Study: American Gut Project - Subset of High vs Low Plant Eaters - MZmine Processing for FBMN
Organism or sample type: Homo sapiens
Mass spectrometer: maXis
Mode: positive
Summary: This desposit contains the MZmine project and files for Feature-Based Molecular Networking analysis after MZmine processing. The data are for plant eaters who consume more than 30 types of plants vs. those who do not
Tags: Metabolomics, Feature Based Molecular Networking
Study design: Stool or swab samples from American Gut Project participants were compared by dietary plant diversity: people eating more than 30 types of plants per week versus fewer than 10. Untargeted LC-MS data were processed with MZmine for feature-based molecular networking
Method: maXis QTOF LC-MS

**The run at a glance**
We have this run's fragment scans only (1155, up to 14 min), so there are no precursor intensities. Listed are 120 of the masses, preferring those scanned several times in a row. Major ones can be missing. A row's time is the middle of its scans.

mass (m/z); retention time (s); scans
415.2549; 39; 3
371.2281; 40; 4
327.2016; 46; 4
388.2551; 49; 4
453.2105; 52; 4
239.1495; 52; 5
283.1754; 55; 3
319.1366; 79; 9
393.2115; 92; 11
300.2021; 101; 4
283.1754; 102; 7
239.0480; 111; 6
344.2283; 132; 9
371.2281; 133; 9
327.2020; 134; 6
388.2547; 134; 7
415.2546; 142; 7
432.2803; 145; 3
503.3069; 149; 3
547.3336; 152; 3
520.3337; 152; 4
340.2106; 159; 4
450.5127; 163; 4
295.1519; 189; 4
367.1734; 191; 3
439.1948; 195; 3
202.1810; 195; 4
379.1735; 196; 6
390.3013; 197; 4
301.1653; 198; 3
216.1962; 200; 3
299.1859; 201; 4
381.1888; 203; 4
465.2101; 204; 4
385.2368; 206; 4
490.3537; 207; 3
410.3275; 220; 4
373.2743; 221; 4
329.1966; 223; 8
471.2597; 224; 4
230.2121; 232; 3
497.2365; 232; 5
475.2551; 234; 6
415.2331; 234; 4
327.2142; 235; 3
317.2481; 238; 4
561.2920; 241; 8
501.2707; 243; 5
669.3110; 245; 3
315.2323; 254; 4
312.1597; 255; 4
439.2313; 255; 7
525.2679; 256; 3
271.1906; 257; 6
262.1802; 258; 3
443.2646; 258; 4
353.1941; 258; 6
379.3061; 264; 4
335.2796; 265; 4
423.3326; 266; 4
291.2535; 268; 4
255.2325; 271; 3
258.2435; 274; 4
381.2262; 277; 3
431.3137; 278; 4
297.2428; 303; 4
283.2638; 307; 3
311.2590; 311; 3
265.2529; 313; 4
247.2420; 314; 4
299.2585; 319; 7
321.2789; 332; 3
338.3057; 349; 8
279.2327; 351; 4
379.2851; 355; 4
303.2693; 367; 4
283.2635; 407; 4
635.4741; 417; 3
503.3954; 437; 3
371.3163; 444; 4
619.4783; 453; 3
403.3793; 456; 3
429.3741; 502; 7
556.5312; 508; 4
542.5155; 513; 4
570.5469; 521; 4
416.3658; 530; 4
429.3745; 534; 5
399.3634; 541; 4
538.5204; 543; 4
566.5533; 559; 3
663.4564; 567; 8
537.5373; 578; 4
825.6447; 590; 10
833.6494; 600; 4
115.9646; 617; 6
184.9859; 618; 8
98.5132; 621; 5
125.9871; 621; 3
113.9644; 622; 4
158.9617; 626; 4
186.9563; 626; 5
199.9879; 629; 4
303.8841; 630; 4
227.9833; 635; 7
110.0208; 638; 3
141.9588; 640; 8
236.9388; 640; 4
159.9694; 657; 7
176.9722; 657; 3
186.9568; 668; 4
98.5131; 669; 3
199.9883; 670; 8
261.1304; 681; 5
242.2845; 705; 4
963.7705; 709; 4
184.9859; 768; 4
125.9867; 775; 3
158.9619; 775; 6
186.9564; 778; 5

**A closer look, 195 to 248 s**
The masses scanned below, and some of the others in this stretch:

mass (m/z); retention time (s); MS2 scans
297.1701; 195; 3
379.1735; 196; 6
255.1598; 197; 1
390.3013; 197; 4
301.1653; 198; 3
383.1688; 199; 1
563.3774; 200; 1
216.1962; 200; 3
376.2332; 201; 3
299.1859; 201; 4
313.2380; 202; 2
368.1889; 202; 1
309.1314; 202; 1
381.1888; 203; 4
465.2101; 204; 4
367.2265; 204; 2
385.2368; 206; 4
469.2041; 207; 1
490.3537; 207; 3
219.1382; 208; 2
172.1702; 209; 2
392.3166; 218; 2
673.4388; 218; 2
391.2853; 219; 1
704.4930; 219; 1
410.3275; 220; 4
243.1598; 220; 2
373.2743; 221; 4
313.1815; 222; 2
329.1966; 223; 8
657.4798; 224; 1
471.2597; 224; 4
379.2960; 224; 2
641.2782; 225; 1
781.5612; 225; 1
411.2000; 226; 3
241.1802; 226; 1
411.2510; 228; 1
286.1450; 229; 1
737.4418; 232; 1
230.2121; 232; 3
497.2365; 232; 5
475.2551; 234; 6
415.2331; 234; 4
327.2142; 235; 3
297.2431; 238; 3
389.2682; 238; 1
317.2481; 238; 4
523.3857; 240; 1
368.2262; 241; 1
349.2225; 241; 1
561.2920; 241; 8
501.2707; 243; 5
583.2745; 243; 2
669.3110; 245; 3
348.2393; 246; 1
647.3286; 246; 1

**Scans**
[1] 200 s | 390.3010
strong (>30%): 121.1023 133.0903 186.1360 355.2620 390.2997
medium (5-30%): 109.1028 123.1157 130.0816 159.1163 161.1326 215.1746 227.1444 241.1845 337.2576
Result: Ion formula C24H40NO3+; adduct and structure open.

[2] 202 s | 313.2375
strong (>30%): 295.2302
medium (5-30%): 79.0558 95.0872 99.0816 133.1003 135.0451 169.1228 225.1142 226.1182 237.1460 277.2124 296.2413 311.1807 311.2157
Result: Ion formula C18H33O4+; adduct and structure open. Much of the strong signal is not assigned to this ion.

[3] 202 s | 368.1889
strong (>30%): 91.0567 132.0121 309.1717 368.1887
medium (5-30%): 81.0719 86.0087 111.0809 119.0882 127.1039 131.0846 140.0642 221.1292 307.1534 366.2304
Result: Ion formula C19H30NO4S+; adduct and structure open. This scan alone may not settle the call.

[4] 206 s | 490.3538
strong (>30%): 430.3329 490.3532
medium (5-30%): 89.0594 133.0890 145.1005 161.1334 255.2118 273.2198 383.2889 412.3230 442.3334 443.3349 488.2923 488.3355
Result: Ion formula C29H48NO5+; adduct and structure open. Likely class: Steroids and steroid derivatives.
Ranked candidates for C29H47NO5 [M+H]+: CC(=O)OC1CC2C3CCC4C(=O)C(O)CCC4(C)C3CCC2(C)C1C(C)C1NCC(C)CC1O: 0.11; CC(=O)OC1CC(CO)CNC12OC1CC3C4CCC5CC(O)CCC5(C)C4CCC3(C)C1C2C (in silico): 0.05; other: 0.84
Assigned peaks: 490.3532 precursor; 442.3334 C28H44NO3+ (loss of CH4O2); 430.3329 C27H44NO3+ (loss of C2H4O2); 412.3230 C27H42NO2+ (loss of C2H6O3); 255.2118 C19H27+; 161.1334 C12H17+; 133.0890 C9H11N+•

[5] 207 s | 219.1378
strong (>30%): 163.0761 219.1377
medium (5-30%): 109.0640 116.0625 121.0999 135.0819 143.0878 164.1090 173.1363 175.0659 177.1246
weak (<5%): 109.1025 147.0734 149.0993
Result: Ion formula C14H19O2+; adduct and structure open.

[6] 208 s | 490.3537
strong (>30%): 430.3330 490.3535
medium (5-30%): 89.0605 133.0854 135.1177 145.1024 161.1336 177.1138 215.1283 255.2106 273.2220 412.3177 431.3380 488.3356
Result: Ion formula C29H48NO5+; adduct and structure open. Likely class: Steroids and steroid derivatives.
Assigned peaks: 490.3535 precursor; 430.3330 C27H44NO3+ (loss of C2H4O2); 273.2220 C19H29O+; 255.2106 C19H27+; 215.1283 C11H19O4+; 161.1336 C12H17+; 145.1024 C11H13+; 135.1177 C10H15+

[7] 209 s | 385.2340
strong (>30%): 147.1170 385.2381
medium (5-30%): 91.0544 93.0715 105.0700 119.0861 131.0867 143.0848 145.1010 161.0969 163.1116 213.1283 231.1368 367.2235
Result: Precursor loses H2O to 367.2235. Low-mass fragments fit 147.1170 C11H15+, 145.1010 C11H13+, 131.0867 C10H11+, 119.0861 C9H11+, 105.0700 C8H9+, 91.0544 C7H7+. Commonly read as 91.0544 (benzyl or tropylium), though other structures fit. Formula: undetermined. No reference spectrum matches.

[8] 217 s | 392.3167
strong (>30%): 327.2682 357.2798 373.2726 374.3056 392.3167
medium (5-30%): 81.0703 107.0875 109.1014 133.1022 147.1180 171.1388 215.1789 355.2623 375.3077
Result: Ion formula C24H42NO3+; adduct and structure open.
Assigned peaks: 392.3167 precursor; 374.3056 C24H40NO2+ (loss of H2O); 357.2798 C24H37O2+ (loss of H2O + NH3); 327.2682 C23H35O+; 171.1388 C10H19O2+; 147.1180 C11H15+; 133.1022 C10H13+; 109.1014 C8H13+; 81.0703 C6H9+

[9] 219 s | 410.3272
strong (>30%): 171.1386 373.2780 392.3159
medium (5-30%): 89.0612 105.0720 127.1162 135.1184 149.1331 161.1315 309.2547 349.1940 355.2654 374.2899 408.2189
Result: Ion formula C24H44NO4+; adduct and structure open.

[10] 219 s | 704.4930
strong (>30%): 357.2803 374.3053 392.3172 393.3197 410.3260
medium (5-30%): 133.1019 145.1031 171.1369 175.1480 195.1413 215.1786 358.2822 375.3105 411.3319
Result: Low-mass fragments fit 133.1019 C10H13+. Formula: undetermined. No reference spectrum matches.

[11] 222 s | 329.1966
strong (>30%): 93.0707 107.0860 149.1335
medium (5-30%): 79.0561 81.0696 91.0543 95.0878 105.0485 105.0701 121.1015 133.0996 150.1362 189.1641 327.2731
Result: Likely formula C17H28O6 ([M+H]+, ion C17H29O6+).
Assigned peaks: 189.1641 C14H21+; 149.1335 C11H17+; 121.1015 C9H13+; 107.0860 C8H11+; 105.0701 C8H9+; 93.0707 C7H9+; 91.0543 C7H7+; 81.0696 C6H9+

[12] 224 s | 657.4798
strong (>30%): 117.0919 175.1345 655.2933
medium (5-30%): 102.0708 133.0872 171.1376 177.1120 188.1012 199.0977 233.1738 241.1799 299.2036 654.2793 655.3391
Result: [M+H]+ of C33H68O12, probably PPG (11), CC(O)COC(C)COC(C)COC(C)COC(C)COC(C)COC(C)COC(C)COC(C)COC(C)COC(C)CO.
Ranked candidates for C33H68O12 [M+H]+: PPG (11), CC(O)COC(C)COC(C)COC(C)COC(C)COC(C)COC(C)COC(C)COC(C)COC(C)COC(C)CO: 0.83; other: 0.17
Assigned peaks: 241.1799 C14H25O3+; 199.0977 C10H15O4+; 177.1120 C8H17O4+; 175.1345 C9H19O3+; 171.1376 C10H19O2+; 133.0872 C6H13O3+; 117.0919 C6H13O2+

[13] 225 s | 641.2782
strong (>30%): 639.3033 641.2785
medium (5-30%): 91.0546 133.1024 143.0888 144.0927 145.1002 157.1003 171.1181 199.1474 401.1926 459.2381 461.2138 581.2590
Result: Precursor loses C2H4O2 to 581.2590, C6H12O6 to 461.2138. Low-mass fragments fit 171.1181 C13H15+, 133.1024 C10H13+, 91.0546 C7H7+. Commonly read as 91.0546 (benzyl or tropylium), though other structures fit. Formula: undetermined. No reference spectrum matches.

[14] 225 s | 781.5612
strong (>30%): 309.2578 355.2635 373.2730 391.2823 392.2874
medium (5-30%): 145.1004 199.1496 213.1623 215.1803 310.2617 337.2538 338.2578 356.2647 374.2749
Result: Best ion formula, uncertain: C48H77O8+. This ion alone may not settle the call.

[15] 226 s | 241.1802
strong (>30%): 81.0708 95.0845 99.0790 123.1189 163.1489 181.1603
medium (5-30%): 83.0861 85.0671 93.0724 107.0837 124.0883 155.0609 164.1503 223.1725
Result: Ion formula C14H25O3+; adduct and structure open. This scan alone may not settle the call.

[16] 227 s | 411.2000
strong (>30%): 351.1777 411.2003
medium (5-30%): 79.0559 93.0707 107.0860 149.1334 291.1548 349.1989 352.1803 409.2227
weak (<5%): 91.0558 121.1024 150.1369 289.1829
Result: Likely formula C19H32O8 ([M+Na]+, ion C19H32NaO8+).
Assigned peaks: 411.2003 precursor; 351.1777 C17H28NaO6+ (loss of C2H4O2); 349.1989 C18H30NaO5+ (loss of CH2O3); 149.1334 C11H17+; 121.1024 C9H13+; 107.0860 C8H11+; 93.0707 C7H9+

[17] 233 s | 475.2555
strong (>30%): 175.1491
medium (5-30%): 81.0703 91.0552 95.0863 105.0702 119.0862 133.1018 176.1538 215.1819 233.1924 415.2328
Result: Level 4: C23H38O10 | [M+H]+.
Assigned peaks: 415.2328 C21H35O8+ (loss of C2H4O2); 175.1491 C13H19+; 133.1018 C10H13+; 119.0862 C9H11+; 105.0702 C8H9+; 95.0863 C7H11+; 91.0552 C7H7+; 81.0703 C6H9+

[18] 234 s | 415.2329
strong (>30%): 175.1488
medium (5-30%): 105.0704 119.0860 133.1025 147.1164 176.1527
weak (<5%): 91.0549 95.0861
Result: Likely formula C21H34O8 ([M+H]+, ion C21H35O8+).
Ranked candidates for C21H34O8 [M+H]+: CC(=O)OC(C)C=CC1=C(C)CC(OC2OC(CO)C(O)C(O)C2O)CC1(C)C (in silico): 0.11; other: 0.89
Assigned peaks: 175.1488 C13H19+; 147.1164 C11H15+; 133.1025 C10H13+; 119.0860 C9H11+; 105.0704 C8H9+; 95.0861 C7H11+; 91.0549 C7H7+

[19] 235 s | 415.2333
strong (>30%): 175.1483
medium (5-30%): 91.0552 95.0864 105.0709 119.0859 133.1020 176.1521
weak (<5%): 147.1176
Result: Likely formula C21H34O8 ([M+H]+, ion C21H35O8+).
Ranked candidates for C21H34O8 [M+H]+: CC(=O)OC(C)C=CC1=C(C)CC(OC2OC(CO)C(O)C(O)C2O)CC1(C)C (in silico): 0.11; other: 0.89
Assigned peaks: 175.1483 C13H19+; 147.1176 C11H15+; 133.1020 C10H13+; 119.0859 C9H11+; 105.0709 C8H9+; 95.0864 C7H11+; 91.0552 C7H7+

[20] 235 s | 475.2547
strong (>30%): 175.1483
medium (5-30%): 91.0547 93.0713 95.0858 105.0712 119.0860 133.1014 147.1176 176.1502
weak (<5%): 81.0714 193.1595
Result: Best ion formula, uncertain: C23H39O10+. This ion alone may not settle the call.
Assigned peaks: 193.1595 C13H21O+; 175.1483 C13H19+; 147.1176 C11H15+; 133.1014 C10H13+; 119.0860 C9H11+; 105.0712 C8H9+; 95.0858 C7H11+; 91.0547 C7H7+

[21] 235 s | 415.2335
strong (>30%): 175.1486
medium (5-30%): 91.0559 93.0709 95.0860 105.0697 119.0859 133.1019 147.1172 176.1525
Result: Likely formula C21H34O8 ([M+H]+, ion C21H35O8+).
Ranked candidates for C21H34O8 [M+H]+: CC(=O)OC(C)C=CC1=C(C)CC(OC2OC(CO)C(O)C(O)C2O)CC1(C)C (in silico): 0.11; other: 0.89
Assigned peaks: 175.1486 C13H19+; 147.1172 C11H15+; 133.1019 C10H13+; 119.0859 C9H11+; 105.0697 C8H9+; 95.0860 C7H11+; 93.0709 C7H9+

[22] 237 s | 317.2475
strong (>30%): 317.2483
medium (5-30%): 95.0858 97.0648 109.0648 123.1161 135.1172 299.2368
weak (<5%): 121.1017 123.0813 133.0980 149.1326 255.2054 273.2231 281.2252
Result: [M+H]+ of C21H32O2; best candidate, uncertain: 20-hydroxypregn-4-en-3-one, CC(O)C1CCC2C3CCC4=CC(=O)CCC4(C)C3CCC12C. Likely class: Steroids and steroid derivatives.
Ranked candidates for C21H32O2 [M+H]+: 20-hydroxypregn-4-en-3-one, CC(O)C1CCC2C3CCC4=CC(=O)CCC4(C)C3CCC12C: 0.53; Calusterone, CC1CC2=CC(=O)CCC2(C)C2CCC3(C)C(CCC3(C)O)C12: 0.07; CC1CC2=CC(=O)CCC2(C)C2CCC3(C)C(O)CCC3C12C: 0.04; other: 0.36
Assigned peaks: 317.2483 precursor; 299.2368 C21H31O+ (loss of H2O); 273.2231 C19H29O+ (loss of C2H4O); 149.1326 C11H17+; 135.1172 C10H15+; 123.0813 C8H11O+; 121.1017 C9H13+; 109.0648 C7H9O+; 97.0648 C6H9O+; 95.0858 C7H11+

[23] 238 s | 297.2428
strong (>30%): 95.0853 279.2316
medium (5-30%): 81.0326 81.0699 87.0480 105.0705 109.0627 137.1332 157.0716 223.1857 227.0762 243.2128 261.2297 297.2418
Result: Ion formula C18H33O3+; adduct and structure open.
Assigned peaks: 297.2418 precursor; 279.2316 C18H31O2+ (loss of H2O); 137.1332 C10H17+; 105.0705 C8H9+; 95.0853 C7H11+; 81.0699 C6H9+

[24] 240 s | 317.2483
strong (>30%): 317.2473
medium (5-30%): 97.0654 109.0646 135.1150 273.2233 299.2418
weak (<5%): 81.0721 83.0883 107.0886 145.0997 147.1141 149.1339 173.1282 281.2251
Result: Ion formula C21H33O2+; adduct and structure open.
Ranked candidates for C21H32O2 [M+H]+: 20-hydroxypregn-4-en-3-one, CC(O)C1CCC2C3CCC4=CC(=O)CCC4(C)C3CCC12C: 0.25; Calusterone, CC1CC2=CC(=O)CCC2(C)C2CCC3(C)C(CCC3(C)O)C12: 0.10; CC1CC2=CC(=O)CCC2(C)C2CCC3(C)C(O)CCC3C12C: 0.06; CC1CCC2C3CCC4=CC(=O)CCC4(C)C3CCC2(C)C1O: 0.05; CCC12CCC3C(CCC4=CC(=O)CCC43C)C1CCC2(C)O: 0.05; other: 0.49
Assigned peaks: 317.2473 precursor; 273.2233 C19H29O+ (loss of C2H4O); 149.1339 C11H17+; 109.0646 C7H9O+; 97.0654 C6H9O+

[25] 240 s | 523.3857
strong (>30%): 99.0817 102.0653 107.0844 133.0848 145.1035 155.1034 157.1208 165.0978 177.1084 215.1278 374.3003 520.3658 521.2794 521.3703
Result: Formula: undetermined. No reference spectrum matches.

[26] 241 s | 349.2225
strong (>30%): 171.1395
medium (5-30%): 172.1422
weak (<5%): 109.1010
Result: Best ion formula, uncertain: C17H33O7+.
Assigned peaks: 171.1395 C10H19O2+; 109.1010 C8H13+

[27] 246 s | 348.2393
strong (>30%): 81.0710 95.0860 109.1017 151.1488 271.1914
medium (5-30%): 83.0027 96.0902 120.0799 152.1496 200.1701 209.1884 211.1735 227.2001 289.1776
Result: Best ion formula, uncertain: C17H34NO6+. This ion alone may not settle the call.
Assigned peaks: 271.1914 C15H27O4+ (loss of C2H7NO2); 151.1488 C11H19+; 109.1017 C8H13+; 95.0860 C7H11+; 81.0710 C6H9+

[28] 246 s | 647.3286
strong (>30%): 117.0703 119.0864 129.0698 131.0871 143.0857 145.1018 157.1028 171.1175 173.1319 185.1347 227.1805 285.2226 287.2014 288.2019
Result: Low-mass fragments fit 171.1175 C13H15+, 145.1018 C11H13+, 143.0857 C11H11+, 129.0698 C10H9+, 119.0864 C9H11+, 117.0703 C9H9+. Formula: undetermined. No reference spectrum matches.

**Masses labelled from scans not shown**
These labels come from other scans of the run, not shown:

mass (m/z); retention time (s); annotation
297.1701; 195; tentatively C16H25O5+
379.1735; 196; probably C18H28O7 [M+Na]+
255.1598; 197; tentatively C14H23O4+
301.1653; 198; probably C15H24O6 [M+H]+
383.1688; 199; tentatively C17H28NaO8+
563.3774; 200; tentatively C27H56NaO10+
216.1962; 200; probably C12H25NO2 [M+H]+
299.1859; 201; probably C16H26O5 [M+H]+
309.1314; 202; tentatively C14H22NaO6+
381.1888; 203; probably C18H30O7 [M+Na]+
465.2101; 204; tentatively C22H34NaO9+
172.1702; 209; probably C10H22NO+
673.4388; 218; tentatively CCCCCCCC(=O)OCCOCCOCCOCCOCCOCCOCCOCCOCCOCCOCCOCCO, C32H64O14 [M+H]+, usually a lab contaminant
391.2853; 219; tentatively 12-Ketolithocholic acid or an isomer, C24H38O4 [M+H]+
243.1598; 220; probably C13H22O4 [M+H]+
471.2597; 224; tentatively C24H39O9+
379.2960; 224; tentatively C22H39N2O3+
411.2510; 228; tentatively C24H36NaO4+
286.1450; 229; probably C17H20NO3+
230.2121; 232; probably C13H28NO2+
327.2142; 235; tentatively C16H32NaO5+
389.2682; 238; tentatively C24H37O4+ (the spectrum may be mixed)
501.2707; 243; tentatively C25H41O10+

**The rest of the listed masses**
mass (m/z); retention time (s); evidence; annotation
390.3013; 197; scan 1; probably C24H40NO3+
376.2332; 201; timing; probably [M+NH4]+ of the molecule that gives 381.1888 (C18H30O7)
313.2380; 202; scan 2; probably C18H33O4+ (the spectrum may be mixed)
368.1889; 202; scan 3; probably C19H30NO4S+
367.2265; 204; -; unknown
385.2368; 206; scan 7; unknown
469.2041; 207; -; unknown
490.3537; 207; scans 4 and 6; C29H48NO5+
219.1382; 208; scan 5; probably C14H19O2+
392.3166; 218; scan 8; C24H42NO3+
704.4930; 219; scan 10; unknown
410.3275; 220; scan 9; probably C24H44NO4+
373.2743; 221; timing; probably [M+H-H2O]+ of the molecule that gives 391.2853 (tentatively 12-Ketolithocholic acid or an isomer)
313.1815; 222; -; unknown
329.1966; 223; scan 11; probably C17H28O6 [M+H]+
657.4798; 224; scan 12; likely PPG (11), C33H68O12 [M+H]+, usually a lab contaminant
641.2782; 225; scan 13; unknown
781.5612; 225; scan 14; tentatively C48H77O8+
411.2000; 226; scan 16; probably C19H32O8 [M+Na]+
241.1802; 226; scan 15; probably C14H25O3+
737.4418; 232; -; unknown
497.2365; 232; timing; probably [M+Na]+ of the molecule that gives 475.2551 (C23H38O10)
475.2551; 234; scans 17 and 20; probably C23H38O10 [M+H]+
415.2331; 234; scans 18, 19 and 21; probably C21H34O8 [M+H]+
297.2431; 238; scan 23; C18H33O3+
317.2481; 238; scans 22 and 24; tentatively 20-hydroxypregn-4-en-3-one, C21H32O2 [M+H]+
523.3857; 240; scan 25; unknown
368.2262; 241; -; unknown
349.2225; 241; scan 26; tentatively C17H33O7+
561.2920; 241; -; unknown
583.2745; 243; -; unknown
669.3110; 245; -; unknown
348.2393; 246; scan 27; tentatively C17H34NO6+
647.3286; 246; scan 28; unknown

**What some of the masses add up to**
- At 203 s, 2 masses probably come from one molecule, C18H30O7: 381.1888 [M+Na]+ and 376.2332 [M+NH4]+.
- At 219 s, 2 masses probably come from one molecule, tentatively 12-Ketolithocholic acid or an isomer (C24H38O4): 391.2853 [M+H]+ and 373.2743 [M+H-H2O]+.
- At 234 s, 2 masses probably come from one molecule, C23H38O10: 475.2551 [M+H]+ and 497.2365 [M+Na]+.